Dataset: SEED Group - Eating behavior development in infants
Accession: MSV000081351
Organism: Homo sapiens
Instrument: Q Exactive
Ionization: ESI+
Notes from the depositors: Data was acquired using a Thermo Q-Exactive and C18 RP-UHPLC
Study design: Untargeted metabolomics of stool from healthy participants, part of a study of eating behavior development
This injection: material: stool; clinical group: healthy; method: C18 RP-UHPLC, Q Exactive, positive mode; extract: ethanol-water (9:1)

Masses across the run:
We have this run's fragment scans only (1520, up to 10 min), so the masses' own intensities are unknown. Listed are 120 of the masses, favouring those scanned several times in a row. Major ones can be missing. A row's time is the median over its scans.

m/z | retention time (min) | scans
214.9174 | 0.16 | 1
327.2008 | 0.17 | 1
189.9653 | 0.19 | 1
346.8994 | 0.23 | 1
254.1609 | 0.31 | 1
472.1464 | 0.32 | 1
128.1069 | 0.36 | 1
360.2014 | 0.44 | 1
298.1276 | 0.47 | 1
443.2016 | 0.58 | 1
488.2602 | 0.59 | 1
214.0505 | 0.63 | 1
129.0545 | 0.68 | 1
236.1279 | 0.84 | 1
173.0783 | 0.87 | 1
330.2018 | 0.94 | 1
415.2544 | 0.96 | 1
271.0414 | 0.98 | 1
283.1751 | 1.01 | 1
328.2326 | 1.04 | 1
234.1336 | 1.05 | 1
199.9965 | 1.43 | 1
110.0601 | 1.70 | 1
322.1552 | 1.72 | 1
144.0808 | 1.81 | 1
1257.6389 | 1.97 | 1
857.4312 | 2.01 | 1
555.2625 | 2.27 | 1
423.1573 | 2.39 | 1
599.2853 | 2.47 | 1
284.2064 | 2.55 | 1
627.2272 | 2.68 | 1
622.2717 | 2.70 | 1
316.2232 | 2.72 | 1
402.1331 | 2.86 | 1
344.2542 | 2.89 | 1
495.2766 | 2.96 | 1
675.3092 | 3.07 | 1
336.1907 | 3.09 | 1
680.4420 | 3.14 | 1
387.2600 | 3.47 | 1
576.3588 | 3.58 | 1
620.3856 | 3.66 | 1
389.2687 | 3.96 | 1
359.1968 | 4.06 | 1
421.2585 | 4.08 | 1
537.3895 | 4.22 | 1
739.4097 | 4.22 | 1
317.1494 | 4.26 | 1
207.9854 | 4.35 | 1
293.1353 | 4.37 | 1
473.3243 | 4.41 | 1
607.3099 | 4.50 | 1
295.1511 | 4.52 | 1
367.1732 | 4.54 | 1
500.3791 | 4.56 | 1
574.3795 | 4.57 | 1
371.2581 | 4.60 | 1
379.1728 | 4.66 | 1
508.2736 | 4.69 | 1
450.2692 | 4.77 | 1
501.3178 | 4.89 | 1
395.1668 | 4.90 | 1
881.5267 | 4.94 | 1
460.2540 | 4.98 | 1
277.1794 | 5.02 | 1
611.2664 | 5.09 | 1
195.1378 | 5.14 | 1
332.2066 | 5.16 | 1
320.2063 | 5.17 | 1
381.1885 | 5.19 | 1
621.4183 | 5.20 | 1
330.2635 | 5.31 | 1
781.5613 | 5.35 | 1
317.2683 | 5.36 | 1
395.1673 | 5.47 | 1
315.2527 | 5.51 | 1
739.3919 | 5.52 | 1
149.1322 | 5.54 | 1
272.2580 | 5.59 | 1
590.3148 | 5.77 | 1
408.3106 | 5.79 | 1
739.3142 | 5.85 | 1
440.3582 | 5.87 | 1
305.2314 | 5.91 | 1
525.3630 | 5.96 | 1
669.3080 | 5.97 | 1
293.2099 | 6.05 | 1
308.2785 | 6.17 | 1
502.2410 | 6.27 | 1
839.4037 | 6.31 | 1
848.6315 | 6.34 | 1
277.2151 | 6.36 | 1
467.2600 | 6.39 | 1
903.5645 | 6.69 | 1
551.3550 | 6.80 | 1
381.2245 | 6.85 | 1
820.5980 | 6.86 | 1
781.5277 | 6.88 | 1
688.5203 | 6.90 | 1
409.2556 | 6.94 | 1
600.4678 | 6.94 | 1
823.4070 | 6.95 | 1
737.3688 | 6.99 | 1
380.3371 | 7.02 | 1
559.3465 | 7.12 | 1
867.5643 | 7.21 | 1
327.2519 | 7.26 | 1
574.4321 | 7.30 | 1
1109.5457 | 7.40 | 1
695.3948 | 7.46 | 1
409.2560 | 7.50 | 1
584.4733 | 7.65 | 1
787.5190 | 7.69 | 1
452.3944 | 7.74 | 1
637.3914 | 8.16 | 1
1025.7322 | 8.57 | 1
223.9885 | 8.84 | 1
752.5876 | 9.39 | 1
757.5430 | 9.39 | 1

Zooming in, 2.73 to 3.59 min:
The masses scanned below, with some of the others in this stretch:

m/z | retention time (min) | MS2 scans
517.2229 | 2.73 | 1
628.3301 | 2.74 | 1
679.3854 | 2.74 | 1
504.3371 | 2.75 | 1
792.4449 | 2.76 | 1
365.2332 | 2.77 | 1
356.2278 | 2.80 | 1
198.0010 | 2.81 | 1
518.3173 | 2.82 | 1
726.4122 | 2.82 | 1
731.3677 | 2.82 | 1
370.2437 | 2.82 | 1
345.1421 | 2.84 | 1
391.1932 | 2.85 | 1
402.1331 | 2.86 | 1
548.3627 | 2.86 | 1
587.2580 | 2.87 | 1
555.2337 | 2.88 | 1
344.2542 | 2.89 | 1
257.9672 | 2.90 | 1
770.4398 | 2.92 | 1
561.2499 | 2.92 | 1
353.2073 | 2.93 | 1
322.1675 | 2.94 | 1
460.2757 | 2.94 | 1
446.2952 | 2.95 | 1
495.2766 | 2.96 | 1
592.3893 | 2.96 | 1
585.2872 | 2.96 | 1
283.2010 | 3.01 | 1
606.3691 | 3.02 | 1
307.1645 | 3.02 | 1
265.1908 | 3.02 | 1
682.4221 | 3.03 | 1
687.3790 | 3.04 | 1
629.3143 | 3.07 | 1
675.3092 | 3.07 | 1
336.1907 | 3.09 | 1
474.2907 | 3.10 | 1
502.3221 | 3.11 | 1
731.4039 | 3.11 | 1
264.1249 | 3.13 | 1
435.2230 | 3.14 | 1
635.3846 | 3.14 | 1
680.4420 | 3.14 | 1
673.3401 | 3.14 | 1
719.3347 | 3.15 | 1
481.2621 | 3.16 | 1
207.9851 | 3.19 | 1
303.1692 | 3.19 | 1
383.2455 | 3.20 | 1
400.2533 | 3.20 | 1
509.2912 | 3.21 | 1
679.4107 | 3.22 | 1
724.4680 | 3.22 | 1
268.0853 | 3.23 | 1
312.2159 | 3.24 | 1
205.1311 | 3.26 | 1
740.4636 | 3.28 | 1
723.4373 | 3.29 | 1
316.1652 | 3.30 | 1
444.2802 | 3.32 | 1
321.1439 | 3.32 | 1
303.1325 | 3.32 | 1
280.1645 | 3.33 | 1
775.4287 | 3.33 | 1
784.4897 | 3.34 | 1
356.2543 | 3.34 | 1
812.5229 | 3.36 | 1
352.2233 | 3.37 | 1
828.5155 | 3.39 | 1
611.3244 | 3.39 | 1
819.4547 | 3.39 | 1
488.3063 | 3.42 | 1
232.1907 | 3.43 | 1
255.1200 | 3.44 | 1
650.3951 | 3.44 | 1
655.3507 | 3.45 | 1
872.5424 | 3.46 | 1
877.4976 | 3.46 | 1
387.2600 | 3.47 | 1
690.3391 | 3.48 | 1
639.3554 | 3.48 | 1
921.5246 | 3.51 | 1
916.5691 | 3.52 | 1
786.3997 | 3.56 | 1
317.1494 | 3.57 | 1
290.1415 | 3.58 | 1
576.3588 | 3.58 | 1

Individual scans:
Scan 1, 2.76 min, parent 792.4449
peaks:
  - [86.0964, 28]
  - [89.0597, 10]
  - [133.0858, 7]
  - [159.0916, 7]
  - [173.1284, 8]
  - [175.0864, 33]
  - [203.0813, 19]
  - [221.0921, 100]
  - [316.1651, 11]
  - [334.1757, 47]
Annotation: Fragments with one fitting formula: 159.0916 C10H11N2+, 89.0597 C4H9O2+, 86.0964 C5H12N+.

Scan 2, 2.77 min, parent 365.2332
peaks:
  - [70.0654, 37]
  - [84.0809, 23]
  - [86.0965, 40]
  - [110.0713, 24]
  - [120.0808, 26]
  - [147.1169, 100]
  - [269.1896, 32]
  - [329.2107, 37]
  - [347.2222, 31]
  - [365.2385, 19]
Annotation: Mass differences fit H2O to 347.2222. Fragments with one fitting formula: 147.1169 C11H15+, 120.0808 C8H10N+, 110.0713 C5H8N3+, 86.0965 C5H12N+, 84.0809 C5H10N+, 70.0654 C4H8N+.

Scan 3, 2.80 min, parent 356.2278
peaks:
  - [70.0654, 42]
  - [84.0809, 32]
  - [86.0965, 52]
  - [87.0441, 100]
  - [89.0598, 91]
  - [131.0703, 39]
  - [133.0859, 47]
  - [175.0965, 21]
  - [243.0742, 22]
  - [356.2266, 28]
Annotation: Tentative composition C15H34NO8+. Estimated probability 0.59.
Peak assignments:
87.0441: C4H7O2+
89.0598: C4H9O2+
131.0703: C6H11O3+
175.0965: C8H15O4+
356.2266: C15H34NO8+ (precursor)

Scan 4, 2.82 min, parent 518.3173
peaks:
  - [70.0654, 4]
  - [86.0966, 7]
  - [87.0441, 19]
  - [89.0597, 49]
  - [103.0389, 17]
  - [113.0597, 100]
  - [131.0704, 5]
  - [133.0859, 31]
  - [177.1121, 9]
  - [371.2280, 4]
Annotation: Likely formula C22H44O12 ([M+NH4]+, ion C22H48NO12+). Estimated probability 0.85.
Peak assignments:
87.0441: C4H7O2+
89.0597: C4H9O2+
103.0389: C4H7O3+
113.0597: C6H9O2+
131.0704: C6H11O3+
177.1121: C8H17O4+
371.2280: C16H35O9+

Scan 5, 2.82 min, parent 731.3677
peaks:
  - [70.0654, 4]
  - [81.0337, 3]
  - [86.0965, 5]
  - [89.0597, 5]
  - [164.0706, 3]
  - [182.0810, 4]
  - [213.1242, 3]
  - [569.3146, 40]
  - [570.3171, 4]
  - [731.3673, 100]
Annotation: Mass differences fit C6H10O5 to 569.3146. Fragments with one fitting formula: 89.0597 C4H9O2+, 86.0965 C5H12N+, 81.0337 C5H5O+, 70.0654 C4H8N+.

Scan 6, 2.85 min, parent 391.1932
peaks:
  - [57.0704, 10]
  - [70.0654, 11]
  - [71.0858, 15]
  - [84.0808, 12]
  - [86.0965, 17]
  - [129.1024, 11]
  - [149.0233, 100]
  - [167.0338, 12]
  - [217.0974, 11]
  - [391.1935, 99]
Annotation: Fragments with one fitting formula: 129.1024 C6H13N2O+, 86.0965 C5H12N+, 84.0808 C5H10N+, 71.0858 C5H11+, 70.0654 C4H8N+, 57.0704 C4H9+.

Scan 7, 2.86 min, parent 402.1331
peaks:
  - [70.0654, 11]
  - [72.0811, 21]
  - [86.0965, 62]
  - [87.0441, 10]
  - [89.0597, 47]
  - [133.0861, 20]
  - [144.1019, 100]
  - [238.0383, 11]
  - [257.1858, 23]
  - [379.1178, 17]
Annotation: Ranked ion formulas (unconfirmed): C16H24N3O7S+ 0.22. Fragments with one fitting formula: 144.1019 C7H14NO2+, 89.0597 C4H9O2+, 87.0441 C4H7O2+, 86.0965 C5H12N+, 72.0811 C4H10N+, 70.0654 C4H8N+.

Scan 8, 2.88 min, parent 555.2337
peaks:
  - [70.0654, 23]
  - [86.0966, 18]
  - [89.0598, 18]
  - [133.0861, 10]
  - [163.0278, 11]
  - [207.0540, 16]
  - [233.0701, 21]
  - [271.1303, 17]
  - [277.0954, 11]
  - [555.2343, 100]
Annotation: Fragments with one fitting formula: 89.0598 C4H9O2+, 86.0966 C5H12N+, 70.0654 C4H8N+.

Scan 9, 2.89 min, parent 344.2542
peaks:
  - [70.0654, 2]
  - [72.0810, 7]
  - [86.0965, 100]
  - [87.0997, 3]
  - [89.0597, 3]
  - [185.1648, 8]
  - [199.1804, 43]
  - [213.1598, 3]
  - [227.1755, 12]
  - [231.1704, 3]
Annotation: Tentatively Val-Leu-Ile, CCC(C)C(NC(=O)C(CC(C)C)NC(=O)C(N)C(C)C)C(=O)O or a related isomer (C17H33N3O4, [M+H]+). Estimated probability 0.50. Likely class: Polypeptides.
Peak assignments:
72.0810: C4H10N+
86.0965: C5H12N+
185.1648: C10H21N2O+
199.1804: C11H23N2O+
227.1755: C12H23N2O2+

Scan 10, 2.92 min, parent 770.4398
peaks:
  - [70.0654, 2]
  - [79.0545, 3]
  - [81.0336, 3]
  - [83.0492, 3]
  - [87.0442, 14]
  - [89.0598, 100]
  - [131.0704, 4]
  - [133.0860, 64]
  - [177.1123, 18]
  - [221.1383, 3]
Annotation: Fragments with one fitting formula: 89.0598 C4H9O2+, 87.0442 C4H7O2+.

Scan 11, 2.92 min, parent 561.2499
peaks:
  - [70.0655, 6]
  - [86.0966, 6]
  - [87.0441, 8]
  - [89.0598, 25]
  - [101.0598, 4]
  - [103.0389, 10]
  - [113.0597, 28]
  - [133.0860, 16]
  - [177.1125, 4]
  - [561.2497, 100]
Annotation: Ranked ion formulas (unconfirmed): C21H41N2O15+ 0.64. If C21H41N2O15+: peaks explained: 177.1125 C8H17O4+, 113.0597 C6H9O2+, 103.0389 C4H7O3+, 101.0598 C5H9O2+, 89.0598 C4H9O2+, 87.0441 C4H7O2+, 86.0966 C5H12N+, 70.0655 C4H8N+.

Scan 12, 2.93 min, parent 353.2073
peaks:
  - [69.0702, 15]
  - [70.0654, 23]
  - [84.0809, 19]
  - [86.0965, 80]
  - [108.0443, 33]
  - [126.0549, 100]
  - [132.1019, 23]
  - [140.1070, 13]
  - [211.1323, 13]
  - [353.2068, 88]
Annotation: Ranked ion formulas (unconfirmed): C18H29N2O5+ 0.61. If C18H29N2O5+: fragment formulas: 211.1323 C12H19O3+, 140.1070 C8H14NO+, 132.1019 C6H14NO2+, 126.0549 C6H8NO2+, 108.0443 C6H6NO+, 86.0965 C5H12N+, 84.0809 C5H10N+, 70.0654 C4H8N+, 69.0702 C5H9+.

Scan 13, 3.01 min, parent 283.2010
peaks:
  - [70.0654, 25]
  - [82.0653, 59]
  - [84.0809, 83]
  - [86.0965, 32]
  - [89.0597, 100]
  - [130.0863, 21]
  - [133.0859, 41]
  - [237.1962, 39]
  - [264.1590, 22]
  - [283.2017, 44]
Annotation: Likely formula C15H26N2O3 ([M+H]+, ion C15H27N2O3+). A better scan would help confirm this. Estimated probability 0.75.
Peak assignments:
70.0654: C4H8N+
82.0653: C5H8N+
84.0809: C5H10N+
86.0965: C5H12N+
130.0863: C6H12NO2+
237.1962: C14H25N2O+ (loss of CH2O2)
283.2017: C15H27N2O3+ (precursor)

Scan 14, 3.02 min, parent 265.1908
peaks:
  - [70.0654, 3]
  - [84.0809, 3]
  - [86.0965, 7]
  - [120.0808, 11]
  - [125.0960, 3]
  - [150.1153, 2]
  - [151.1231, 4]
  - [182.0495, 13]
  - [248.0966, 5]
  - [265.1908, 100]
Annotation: Tentative composition C15H25N2O2+. A better scan would help confirm this. Estimated probability 0.72.
Peak assignments:
70.0654: C4H8N+
84.0809: C5H10N+
86.0965: C5H12N+
120.0808: C8H10N+
125.0960: C8H13O+
150.1153: C9H14N2+•
151.1231: C9H15N2+
265.1908: C15H25N2O2+ (precursor)

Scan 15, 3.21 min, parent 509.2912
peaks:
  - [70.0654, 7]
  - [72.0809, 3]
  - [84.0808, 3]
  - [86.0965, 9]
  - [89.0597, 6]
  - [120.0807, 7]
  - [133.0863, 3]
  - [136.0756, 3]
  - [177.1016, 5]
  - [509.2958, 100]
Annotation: Fragments with one fitting formula: 120.0807 C8H10N+, 89.0597 C4H9O2+, 86.0965 C5H12N+, 84.0808 C5H10N+, 72.0809 C4H10N+, 70.0654 C4H8N+.

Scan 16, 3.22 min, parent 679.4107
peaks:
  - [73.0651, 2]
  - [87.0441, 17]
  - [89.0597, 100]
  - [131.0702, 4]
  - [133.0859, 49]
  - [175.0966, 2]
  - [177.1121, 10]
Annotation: [M+H]+ of C30H62O16, probably HO-PEG15-OH, OCCOCCOCCOCCOCCOCCOCCOCCOCCOCCOCCOCCOCCOCCOCCO. Estimated probability 0.86. Likely class: Organooxygen compounds.
Peak assignments:
87.0441: C4H7O2+
89.0597: C4H9O2+
131.0702: C6H11O3+
177.1121: C8H17O4+
Structure candidates for C30H62O16 [M+H]+, most likely first:
0.86 HO-PEG15-OH, OCCOCCOCCOCCOCCOCCOCCOCCOCCOCCOCCOCCOCCOCCOCCO
0.14 none of these

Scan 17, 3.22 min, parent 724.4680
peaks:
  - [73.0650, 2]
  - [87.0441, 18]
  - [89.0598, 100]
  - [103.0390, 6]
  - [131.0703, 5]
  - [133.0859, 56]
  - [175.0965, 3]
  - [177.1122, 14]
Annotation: Tentative composition C32H70NO16+. Estimated probability 0.59.
Peak assignments:
87.0441: C4H7O2+
89.0598: C4H9O2+
103.0390: C4H7O3+
131.0703: C6H11O3+
177.1122: C8H17O4+
Structure candidates for C32H66O16 [M+NH4]+, most likely first:
0.11 OCCOCCOCCOCCOCCOCCOCCOCCCCOCCOCCOCCOCCOCCOCCOCCO (in silico)
0.04 CCOCCOCCOCCOCCOCCOCCOCCOCCOCCOCCOCCOCCOCCOCCOCCO
0.85 none of these

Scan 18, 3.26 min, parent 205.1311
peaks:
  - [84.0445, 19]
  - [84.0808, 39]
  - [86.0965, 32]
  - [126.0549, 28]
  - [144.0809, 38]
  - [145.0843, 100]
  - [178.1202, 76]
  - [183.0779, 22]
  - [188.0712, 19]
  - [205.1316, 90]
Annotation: Tentative composition C10H18N2NaO+. A better scan would help confirm this.

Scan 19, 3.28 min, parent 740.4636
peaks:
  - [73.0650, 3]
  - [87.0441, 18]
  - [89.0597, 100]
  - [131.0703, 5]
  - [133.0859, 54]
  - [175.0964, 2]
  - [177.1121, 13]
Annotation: [M+NH4]+ of C32H66O17, probably HO-PEG16-OH, OCCOCCOCCOCCOCCOCCOCCOCCOCCOCCOCCOCCOCCOCCOCCOCCO. Estimated probability 0.84. Likely class: Organooxygen compounds.
Peak assignments:
87.0441: C4H7O2+
89.0597: C4H9O2+
131.0703: C6H11O3+
177.1121: C8H17O4+
Structure candidates for C32H66O17 [M+NH4]+, most likely first:
0.84 HO-PEG16-OH, OCCOCCOCCOCCOCCOCCOCCOCCOCCOCCOCCOCCOCCOCCOCCOCCO
0.16 none of these

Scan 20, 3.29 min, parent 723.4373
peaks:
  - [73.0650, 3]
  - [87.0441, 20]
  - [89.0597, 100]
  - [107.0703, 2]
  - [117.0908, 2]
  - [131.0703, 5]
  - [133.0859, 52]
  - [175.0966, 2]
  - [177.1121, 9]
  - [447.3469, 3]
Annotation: Elutes with scan 19, and together they fit one molecule, C32H66O17, as [M+NH4]+ there and [M+H]+ here. C32H66O17, seen as [M+H]+; assigned to HO-PEG16-OH, OCCOCCOCCOCCOCCOCCOCCOCCOCCOCCOCCOCCOCCOCCOCCOCCO. Estimated probability 0.95. Likely class: Organooxygen compounds.
Peak assignments:
87.0441: C4H7O2+
89.0597: C4H9O2+
131.0703: C6H11O3+
177.1121: C8H17O4+
Structure candidates for C32H66O17 [M+H]+, most likely first:
0.95 HO-PEG16-OH, OCCOCCOCCOCCOCCOCCOCCOCCOCCOCCOCCOCCOCCOCCOCCOCCO
0.05 none of these

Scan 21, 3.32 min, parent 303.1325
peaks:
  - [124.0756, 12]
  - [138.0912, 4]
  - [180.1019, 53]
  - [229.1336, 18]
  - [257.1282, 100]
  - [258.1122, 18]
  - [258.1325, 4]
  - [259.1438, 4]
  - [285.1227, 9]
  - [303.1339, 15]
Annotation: Likely formula C16H18N2O4 ([M+H]+, ion C16H19N2O4+). Estimated probability 0.80.
Peak assignments:
124.0756: C7H10NO+
138.0912: C8H12NO+
180.1019: C10H14NO2+
229.1336: C14H17N2O+ (loss of C2H2O3)
257.1282: C15H17N2O2+ (loss of CH2O2)
258.1122: C15H16NO3+ (loss of CH3NO)
285.1227: C16H17N2O3+ (loss of H2O)
303.1339: C16H19N2O4+ (precursor)

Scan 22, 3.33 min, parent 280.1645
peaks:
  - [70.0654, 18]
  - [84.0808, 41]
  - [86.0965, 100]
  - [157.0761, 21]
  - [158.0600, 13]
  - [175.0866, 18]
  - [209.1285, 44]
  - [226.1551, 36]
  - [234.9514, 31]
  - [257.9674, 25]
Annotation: Fragments with one fitting formula: 86.0965 C5H12N+, 84.0808 C5H10N+, 70.0654 C4H8N+.

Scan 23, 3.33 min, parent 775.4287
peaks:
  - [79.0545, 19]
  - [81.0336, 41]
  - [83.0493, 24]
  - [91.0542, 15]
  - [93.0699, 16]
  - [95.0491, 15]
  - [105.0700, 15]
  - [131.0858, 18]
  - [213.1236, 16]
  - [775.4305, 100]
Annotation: Fragments with one fitting formula: 131.0858 C10H11+, 105.0700 C8H9+, 95.0491 C6H7O+, 93.0699 C7H9+, 91.0542 C7H7+, 83.0493 C5H7O+, 81.0336 C5H5O+, 79.0545 C6H7+.

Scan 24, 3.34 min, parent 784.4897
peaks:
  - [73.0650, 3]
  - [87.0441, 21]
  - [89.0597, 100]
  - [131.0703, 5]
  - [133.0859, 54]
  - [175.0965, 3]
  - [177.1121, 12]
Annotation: [M+NH4]+ of C34H70O18, probably HO-PEG17-OH, OCCOCCOCCOCCOCCOCCOCCOCCOCCOCCOCCOCCOCCOCCOCCOCCOCCO. Estimated probability 0.87. Likely class: Organooxygen compounds.
Peak assignments:
87.0441: C4H7O2+
89.0597: C4H9O2+
131.0703: C6H11O3+
177.1121: C8H17O4+
Structure candidates for C34H70O18 [M+NH4]+, most likely first:
0.87 HO-PEG17-OH, OCCOCCOCCOCCOCCOCCOCCOCCOCCOCCOCCOCCOCCOCCOCCOCCOCCO
0.13 none of these

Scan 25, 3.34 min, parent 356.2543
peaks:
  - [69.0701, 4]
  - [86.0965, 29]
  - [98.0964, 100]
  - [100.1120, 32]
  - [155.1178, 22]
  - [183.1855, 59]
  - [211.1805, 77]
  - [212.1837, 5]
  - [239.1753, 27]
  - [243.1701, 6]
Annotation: Tentative composition C18H34N3O4+. Estimated probability 0.70.
Peak assignments:
69.0701: C5H9+
86.0965: C5H12N+
98.0964: C6H12N+
100.1120: C6H14N+
155.1178: C8H15N2O+
183.1855: C11H23N2+
211.1805: C12H23N2O+
239.1753: C13H23N2O2+
243.1701: C12H23N2O3+

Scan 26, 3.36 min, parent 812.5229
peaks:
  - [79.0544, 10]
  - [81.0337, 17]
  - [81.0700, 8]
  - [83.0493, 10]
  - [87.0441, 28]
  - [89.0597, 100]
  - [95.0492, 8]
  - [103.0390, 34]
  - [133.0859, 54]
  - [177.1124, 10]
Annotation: Likely formula C36H74O18 ([M+NH4]+, ion C36H78NO18+). A better scan would help confirm this. Estimated probability 0.80.
Peak assignments:
79.0544: C6H7+
81.0337: C5H5O+
81.0700: C6H9+
83.0493: C5H7O+
87.0441: C4H7O2+
89.0597: C4H9O2+
95.0492: C6H7O+
103.0390: C4H7O3+
177.1124: C8H17O4+
Structure candidates for C36H74O18 [M+NH4]+, most likely first:
0.26 CCC(COCCOCCOCCOCCOCCO)(COCCOCCOCCOCCOCCO)COCCOCCOCCOCCOCCO
0.03 CCC(COCCOCCOCCOCCO)(COCCOCCOCCOCCO)COCCOCCOCCOCCOCCOCCOCCO (in silico)
0.03 CCC(CO)(COCCOCCOCCOCCOCCOCCOCCO)COCCOCCOCCOCCOCCOCCOCCOCCO (in silico)
0.68 none of these

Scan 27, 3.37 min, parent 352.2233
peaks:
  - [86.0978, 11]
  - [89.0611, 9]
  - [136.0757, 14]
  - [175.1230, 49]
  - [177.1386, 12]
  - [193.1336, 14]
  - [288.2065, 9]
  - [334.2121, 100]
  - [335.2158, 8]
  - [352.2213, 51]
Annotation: Likely formula C18H29N3O4 ([M+H]+, ion C18H30N3O4+). Estimated probability 0.86. Likely class: Carboxylic acids and derivatives.
Peak assignments:
136.0757: C8H10NO+
175.1230: C11H15N2+
177.1386: C11H17N2+
193.1336: C11H17N2O+
288.2065: C17H26N3O+ (loss of CH2O2 + H2O)
334.2121: C18H28N3O3+ (loss of H2O)
352.2213: C18H30N3O4+ (precursor)

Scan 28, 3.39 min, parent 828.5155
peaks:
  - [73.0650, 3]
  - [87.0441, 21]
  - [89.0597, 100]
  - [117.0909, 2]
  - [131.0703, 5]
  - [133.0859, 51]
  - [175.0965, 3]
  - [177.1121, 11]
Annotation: [M+NH4]+ of C36H74O19, probably OCCOCCOCCOCCOCCOCCOCCOCCOCCOCCOCCOCCOCCOCCOCCOCCOCCOCCO. Estimated probability 0.70. Likely class: Organooxygen compounds.
Peak assignments:
87.0441: C4H7O2+
89.0597: C4H9O2+
131.0703: C6H11O3+
177.1121: C8H17O4+
Structure candidates for C36H74O19 [M+NH4]+, most likely first:
0.70 OCCOCCOCCOCCOCCOCCOCCOCCOCCOCCOCCOCCOCCOCCOCCOCCOCCOCCO
0.30 none of these

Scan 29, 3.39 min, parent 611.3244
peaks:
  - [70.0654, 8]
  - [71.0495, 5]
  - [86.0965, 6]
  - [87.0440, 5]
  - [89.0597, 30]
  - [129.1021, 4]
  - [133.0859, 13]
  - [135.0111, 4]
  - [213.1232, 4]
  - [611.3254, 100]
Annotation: Fragments with one fitting formula: 89.0597 C4H9O2+, 87.0440 C4H7O2+, 86.0965 C5H12N+, 71.0495 C4H7O+, 70.0654 C4H8N+.

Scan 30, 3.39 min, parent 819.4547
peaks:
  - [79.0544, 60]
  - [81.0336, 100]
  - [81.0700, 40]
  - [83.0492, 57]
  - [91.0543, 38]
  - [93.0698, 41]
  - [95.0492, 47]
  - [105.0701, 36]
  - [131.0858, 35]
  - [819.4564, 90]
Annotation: Fragments with one fitting formula: 131.0858 C10H11+, 105.0701 C8H9+, 95.0492 C6H7O+, 93.0698 C7H9+, 91.0543 C7H7+, 83.0492 C5H7O+, 81.0700 C6H9+, 81.0336 C5H5O+, 79.0544 C6H7+.

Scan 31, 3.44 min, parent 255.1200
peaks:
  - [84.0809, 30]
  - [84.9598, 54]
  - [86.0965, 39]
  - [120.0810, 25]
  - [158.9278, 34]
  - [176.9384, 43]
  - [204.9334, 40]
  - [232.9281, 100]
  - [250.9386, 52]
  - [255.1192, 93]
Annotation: Reads as inorganic or metal-containing ion. Estimated probability 0.80.

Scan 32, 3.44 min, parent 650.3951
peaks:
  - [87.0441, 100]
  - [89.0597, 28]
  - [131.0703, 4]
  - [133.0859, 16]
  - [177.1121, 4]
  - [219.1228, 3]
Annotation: [M+NH4]+ of C28H56O15, probably CC(=O)OCCOCCOCCOCCOCCOCCOCCOCCOCCOCCOCCOCCOCCO. Estimated probability 0.75. Likely class: Carboxylic acids and derivatives.
Peak assignments:
87.0441: C4H7O2+
89.0597: C4H9O2+
131.0703: C6H11O3+
Structure candidates for C28H56O15 [M+NH4]+, most likely first:
0.75 CC(=O)OCCOCCOCCOCCOCCOCCOCCOCCOCCOCCOCCOCCOCCO
0.25 none of these

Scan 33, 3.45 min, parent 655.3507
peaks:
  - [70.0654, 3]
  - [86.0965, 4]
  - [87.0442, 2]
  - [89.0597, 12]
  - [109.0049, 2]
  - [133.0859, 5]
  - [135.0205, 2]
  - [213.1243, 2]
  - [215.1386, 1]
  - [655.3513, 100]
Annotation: Appears at about the same time as scan 32, and the two masses fit one molecule, C28H56O15, as [M+NH4]+ there and [M+Na]+ here. Going by this scan only: Fragments with one fitting formula: 89.0597 C4H9O2+, 87.0442 C4H7O2+, 86.0965 C5H12N+, 70.0654 C4H8N+.

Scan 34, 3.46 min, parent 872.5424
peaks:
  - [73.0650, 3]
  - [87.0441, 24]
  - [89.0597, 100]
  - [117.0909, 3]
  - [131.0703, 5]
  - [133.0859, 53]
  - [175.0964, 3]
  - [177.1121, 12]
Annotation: [M+NH4]+ of C38H78O20, probably OCCOCCOCCOCCOCCOCCOCCOCCOCCOCCOCCOCCOCCOCCOCCOCCOCCOCCOCCO. Estimated probability 0.73. Likely class: Organooxygen compounds.
Peak assignments:
87.0441: C4H7O2+
89.0597: C4H9O2+
131.0703: C6H11O3+
177.1121: C8H17O4+
Structure candidates for C38H78O20 [M+NH4]+, most likely first:
0.73 OCCOCCOCCOCCOCCOCCOCCOCCOCCOCCOCCOCCOCCOCCOCCOCCOCCOCCOCCO
0.27 none of these

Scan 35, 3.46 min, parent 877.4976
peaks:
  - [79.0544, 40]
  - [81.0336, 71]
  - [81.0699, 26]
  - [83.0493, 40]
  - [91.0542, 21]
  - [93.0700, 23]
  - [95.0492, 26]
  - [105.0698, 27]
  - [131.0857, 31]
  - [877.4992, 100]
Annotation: Comes out with scan 34, and together they fit one molecule, C38H78O20, as [M+NH4]+ there and [M+Na]+ here. Tentatively OCCOCCOCCOCCOCCOCCOCCOCCOCCOCCOCCOCCOCCOCCOCCOCCOCCOCCOCCO (C38H78O20, [M+Na]+). Estimated probability 0.68. Likely class: Organooxygen compounds. Another ion of the same compound would help confirm this.
Peak assignments:
79.0544: C6H7+
81.0336: C5H5O+
81.0699: C6H9+
83.0493: C5H7O+
91.0542: C7H7+
93.0700: C7H9+
95.0492: C6H7O+
105.0698: C8H9+
131.0857: C10H11+
877.4992: C38H78NaO20+ (precursor)

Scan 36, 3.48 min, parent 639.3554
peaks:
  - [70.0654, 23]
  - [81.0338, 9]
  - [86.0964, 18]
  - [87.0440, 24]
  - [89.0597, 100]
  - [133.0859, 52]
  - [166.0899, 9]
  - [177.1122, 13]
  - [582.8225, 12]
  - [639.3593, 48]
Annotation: Fragments with one fitting formula: 89.0597 C4H9O2+, 87.0440 C4H7O2+, 86.0964 C5H12N+, 81.0338 C5H5O+, 70.0654 C4H8N+.

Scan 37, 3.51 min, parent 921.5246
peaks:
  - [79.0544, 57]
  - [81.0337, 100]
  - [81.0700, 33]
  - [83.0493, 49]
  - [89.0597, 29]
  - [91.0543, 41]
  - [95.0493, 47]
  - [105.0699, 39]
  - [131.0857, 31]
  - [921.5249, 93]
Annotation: Tentatively OCCOCCOCCOCCOCCOCCOCCOCCOCCOCCOCCOCCOCCOCCOCCOCCOCCOCCOCCOCCO (C40H82O21, [M+Na]+). A better scan would help confirm this. Estimated probability 0.60.
Peak assignments:
79.0544: C6H7+
81.0337: C5H5O+
81.0700: C6H9+
83.0493: C5H7O+
89.0597: C4H9O2+
91.0543: C7H7+
95.0493: C6H7O+
105.0699: C8H9+
131.0857: C10H11+
921.5249: C40H82NaO21+ (precursor)
Structure candidates for C40H82O21 [M+Na]+, most likely first:
0.60 OCCOCCOCCOCCOCCOCCOCCOCCOCCOCCOCCOCCOCCOCCOCCOCCOCCOCCOCCOCCO
0.40 none of these

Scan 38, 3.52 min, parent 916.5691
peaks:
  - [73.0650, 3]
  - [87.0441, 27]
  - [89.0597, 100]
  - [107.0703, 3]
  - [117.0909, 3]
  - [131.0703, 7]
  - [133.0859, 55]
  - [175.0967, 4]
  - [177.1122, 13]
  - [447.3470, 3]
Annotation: Elutes with scan 37, and the two masses fit one molecule, C40H82O21, as [M+Na]+ there and [M+NH4]+ here. [M+NH4]+ of C40H82O21, probably OCCOCCOCCOCCOCCOCCOCCOCCOCCOCCOCCOCCOCCOCCOCCOCCOCCOCCOCCOCCO. Estimated probability 0.77. Likely class: Organooxygen compounds.
Peak assignments:
87.0441: C4H7O2+
89.0597: C4H9O2+
131.0703: C6H11O3+
177.1122: C8H17O4+
Structure candidates for C40H82O21 [M+NH4]+, most likely first:
0.77 OCCOCCOCCOCCOCCOCCOCCOCCOCCOCCOCCOCCOCCOCCOCCOCCOCCOCCOCCOCCO
0.23 none of these

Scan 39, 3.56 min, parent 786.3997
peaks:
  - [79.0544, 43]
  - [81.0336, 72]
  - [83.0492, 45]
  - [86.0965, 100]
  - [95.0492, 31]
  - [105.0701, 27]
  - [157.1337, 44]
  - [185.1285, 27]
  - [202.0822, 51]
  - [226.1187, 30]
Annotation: Fragments with one fitting formula: 157.1337 C8H17N2O+, 105.0701 C8H9+, 95.0492 C6H7O+, 86.0965 C5H12N+, 83.0492 C5H7O+, 81.0336 C5H5O+, 79.0544 C6H7+.

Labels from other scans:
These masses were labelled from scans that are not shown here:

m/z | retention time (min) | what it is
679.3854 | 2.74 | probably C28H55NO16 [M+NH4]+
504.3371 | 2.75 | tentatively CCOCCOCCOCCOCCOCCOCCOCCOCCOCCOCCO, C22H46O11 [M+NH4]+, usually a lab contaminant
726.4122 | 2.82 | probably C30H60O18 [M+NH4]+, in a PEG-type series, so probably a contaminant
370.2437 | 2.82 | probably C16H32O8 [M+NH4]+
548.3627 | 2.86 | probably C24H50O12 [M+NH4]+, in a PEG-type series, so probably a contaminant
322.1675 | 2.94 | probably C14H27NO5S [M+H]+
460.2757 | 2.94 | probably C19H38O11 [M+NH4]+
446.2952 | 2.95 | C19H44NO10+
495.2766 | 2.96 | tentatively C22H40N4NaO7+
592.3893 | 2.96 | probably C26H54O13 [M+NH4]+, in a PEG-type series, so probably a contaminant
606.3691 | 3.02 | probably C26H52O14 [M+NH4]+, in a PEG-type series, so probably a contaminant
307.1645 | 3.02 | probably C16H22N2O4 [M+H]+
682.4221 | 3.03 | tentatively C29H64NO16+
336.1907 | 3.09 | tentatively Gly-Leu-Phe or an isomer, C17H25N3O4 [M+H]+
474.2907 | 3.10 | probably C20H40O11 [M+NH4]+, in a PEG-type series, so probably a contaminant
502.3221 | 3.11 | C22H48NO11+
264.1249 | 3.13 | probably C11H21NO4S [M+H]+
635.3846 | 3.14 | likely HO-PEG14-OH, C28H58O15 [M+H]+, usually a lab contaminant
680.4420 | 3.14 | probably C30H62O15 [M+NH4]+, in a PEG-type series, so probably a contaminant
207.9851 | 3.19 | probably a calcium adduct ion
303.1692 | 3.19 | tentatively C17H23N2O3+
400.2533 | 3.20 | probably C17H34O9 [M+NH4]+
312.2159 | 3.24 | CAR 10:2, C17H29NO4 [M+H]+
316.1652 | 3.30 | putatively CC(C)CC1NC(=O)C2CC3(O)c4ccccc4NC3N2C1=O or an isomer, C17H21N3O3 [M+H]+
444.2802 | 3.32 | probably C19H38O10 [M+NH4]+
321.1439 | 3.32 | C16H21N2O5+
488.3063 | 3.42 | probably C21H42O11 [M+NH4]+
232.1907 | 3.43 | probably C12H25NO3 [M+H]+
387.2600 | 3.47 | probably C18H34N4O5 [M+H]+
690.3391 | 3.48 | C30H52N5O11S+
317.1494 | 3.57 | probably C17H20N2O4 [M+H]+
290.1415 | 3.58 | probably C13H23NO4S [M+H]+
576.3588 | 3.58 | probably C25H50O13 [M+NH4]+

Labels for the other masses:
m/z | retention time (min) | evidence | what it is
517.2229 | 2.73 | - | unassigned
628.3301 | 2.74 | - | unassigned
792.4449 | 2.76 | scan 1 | unassigned
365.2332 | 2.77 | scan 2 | unassigned
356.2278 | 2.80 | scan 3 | tentatively C15H34NO8+
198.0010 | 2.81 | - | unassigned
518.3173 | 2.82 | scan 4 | probably C22H44O12 [M+NH4]+, in a PEG-type series, so probably a contaminant
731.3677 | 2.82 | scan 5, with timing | probably [M+Na]+ of the molecule that gives 726.4122 (C30H60O18), in a PEG-type series, so probably a contaminant
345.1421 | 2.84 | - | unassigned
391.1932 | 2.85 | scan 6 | unassigned
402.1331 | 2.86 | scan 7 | unassigned
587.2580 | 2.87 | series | likely a PEG-type polymer or detergent, in a series with steps of C2H4O
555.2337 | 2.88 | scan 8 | unassigned
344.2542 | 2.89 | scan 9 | tentatively Val-Leu-Ile or an isomer, C17H33N3O4 [M+H]+
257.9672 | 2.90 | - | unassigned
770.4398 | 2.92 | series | likely a PEG-type polymer or detergent, in a series with steps of C2H4O
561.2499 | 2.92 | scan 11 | unassigned
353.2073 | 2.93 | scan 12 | unassigned
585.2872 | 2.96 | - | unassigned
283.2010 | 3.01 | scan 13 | probably C15H26N2O3 [M+H]+
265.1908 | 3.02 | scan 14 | tentatively C15H25N2O2+
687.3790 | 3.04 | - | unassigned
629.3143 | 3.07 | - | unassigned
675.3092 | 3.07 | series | likely a PEG-type polymer or detergent, in a series with steps of C2H4O
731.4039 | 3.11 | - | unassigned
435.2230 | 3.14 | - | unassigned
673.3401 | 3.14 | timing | probably [M+K]+ of the molecule that gives 635.3846 (likely HO-PEG14-OH), usually a lab contaminant
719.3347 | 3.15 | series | likely a PEG-type polymer or detergent, in a series with steps of C2H4O
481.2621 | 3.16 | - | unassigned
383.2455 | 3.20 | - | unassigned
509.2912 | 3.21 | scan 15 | unassigned
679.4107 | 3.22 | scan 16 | likely HO-PEG15-OH, C30H62O16 [M+H]+, usually a lab contaminant
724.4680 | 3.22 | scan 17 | tentatively C32H70NO16+, in a PEG-type series, so probably a contaminant
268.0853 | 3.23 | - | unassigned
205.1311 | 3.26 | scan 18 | tentatively C10H18N2NaO+
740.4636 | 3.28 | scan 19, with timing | probably [M+NH4]+ of the molecule that gives 723.4373 (HO-PEG16-OH), usually a lab contaminant
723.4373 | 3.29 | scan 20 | HO-PEG16-OH, C32H66O17 [M+H]+, usually a lab contaminant
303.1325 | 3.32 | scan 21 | probably C16H18N2O4 [M+H]+
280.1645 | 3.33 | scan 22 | unassigned
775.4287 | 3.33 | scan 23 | unassigned
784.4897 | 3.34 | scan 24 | likely HO-PEG17-OH, C34H70O18 [M+NH4]+, usually a lab contaminant
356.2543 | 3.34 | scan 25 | tentatively C18H34N3O4+
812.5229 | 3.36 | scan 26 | probably C36H74O18 [M+NH4]+
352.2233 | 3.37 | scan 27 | probably C18H29N3O4 [M+H]+
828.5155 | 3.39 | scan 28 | likely OCCOCCOCCOCCOCCOCCOCCOCCOCCOCCOCCOCCOCCOCCOCCOCCOCCOCCO, C36H74O19 [M+NH4]+, usually a lab contaminant
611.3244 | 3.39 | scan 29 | unassigned
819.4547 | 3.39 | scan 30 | unassigned
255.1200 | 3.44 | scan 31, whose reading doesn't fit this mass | unassigned
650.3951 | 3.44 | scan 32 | likely CC(=O)OCCOCCOCCOCCOCCOCCOCCOCCOCCOCCOCCOCCOCCO, C28H56O15 [M+NH4]+, usually a lab contaminant
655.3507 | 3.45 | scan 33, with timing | probably [M+Na]+ of the molecule that gives 650.3951 (C28H56O15), usually a lab contaminant
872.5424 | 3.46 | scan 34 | likely OCCOCCOCCOCCOCCOCCOCCOCCOCCOCCOCCOCCOCCOCCOCCOCCOCCOCCOCCO, C38H78O20 [M+NH4]+, usually a lab contaminant
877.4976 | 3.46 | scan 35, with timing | probably [M+Na]+ of the molecule that gives 872.5424 (C38H78O20), usually a lab contaminant
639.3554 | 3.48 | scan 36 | unassigned
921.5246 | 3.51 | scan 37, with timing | probably [M+Na]+ of the molecule that gives 916.5691 (C40H82O21), usually a lab contaminant
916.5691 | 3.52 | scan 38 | likely OCCOCCOCCOCCOCCOCCOCCOCCOCCOCCOCCOCCOCCOCCOCCOCCOCCOCCOCCOCCO, C40H82O21 [M+NH4]+, usually a lab contaminant
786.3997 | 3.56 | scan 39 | unassigned

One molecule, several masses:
- At 2.82 min, 2 masses probably come from one molecule, C30H60O18, in a PEG-type series, so probably a contaminant: 726.4122 [M+NH4]+ and 731.3677 [M+Na]+.
- At 3.14 min, 2 masses probably come from one molecule, likely HO-PEG14-OH (C28H58O15), usually a lab contaminant: 635.3846 [M+H]+ and 673.3401 [M+K]+.
- At 3.29 min, 2 masses probably come from one molecule, HO-PEG16-OH (C32H66O17), usually a lab contaminant: 723.4373 [M+H]+ and 740.4636 [M+NH4]+.
- At 3.44 min, 2 masses probably come from one molecule, likely CC(=O)OCCOCCOCCOCCOCCOCCOCCOCCOCCOCCOCCOCCOCCO (C28H56O15), usually a lab contaminant: 650.3951 [M+NH4]+ and 655.3507 [M+Na]+.
- At 3.46 min, 2 masses probably come from one molecule, likely OCCOCCOCCOCCOCCOCCOCCOCCOCCOCCOCCOCCOCCOCCOCCOCCOCCOCCOCCO (C38H78O20), usually a lab contaminant: 872.5424 [M+NH4]+ and 877.4976 [M+Na]+.
- At 3.52 min, 2 masses probably come from one molecule, likely OCCOCCOCCOCCOCCOCCOCCOCCOCCOCCOCCOCCOCCOCCOCCOCCOCCOCCOCCOCCO (C40H82O21), usually a lab contaminant: 916.5691 [M+NH4]+ and 921.5246 [M+Na]+.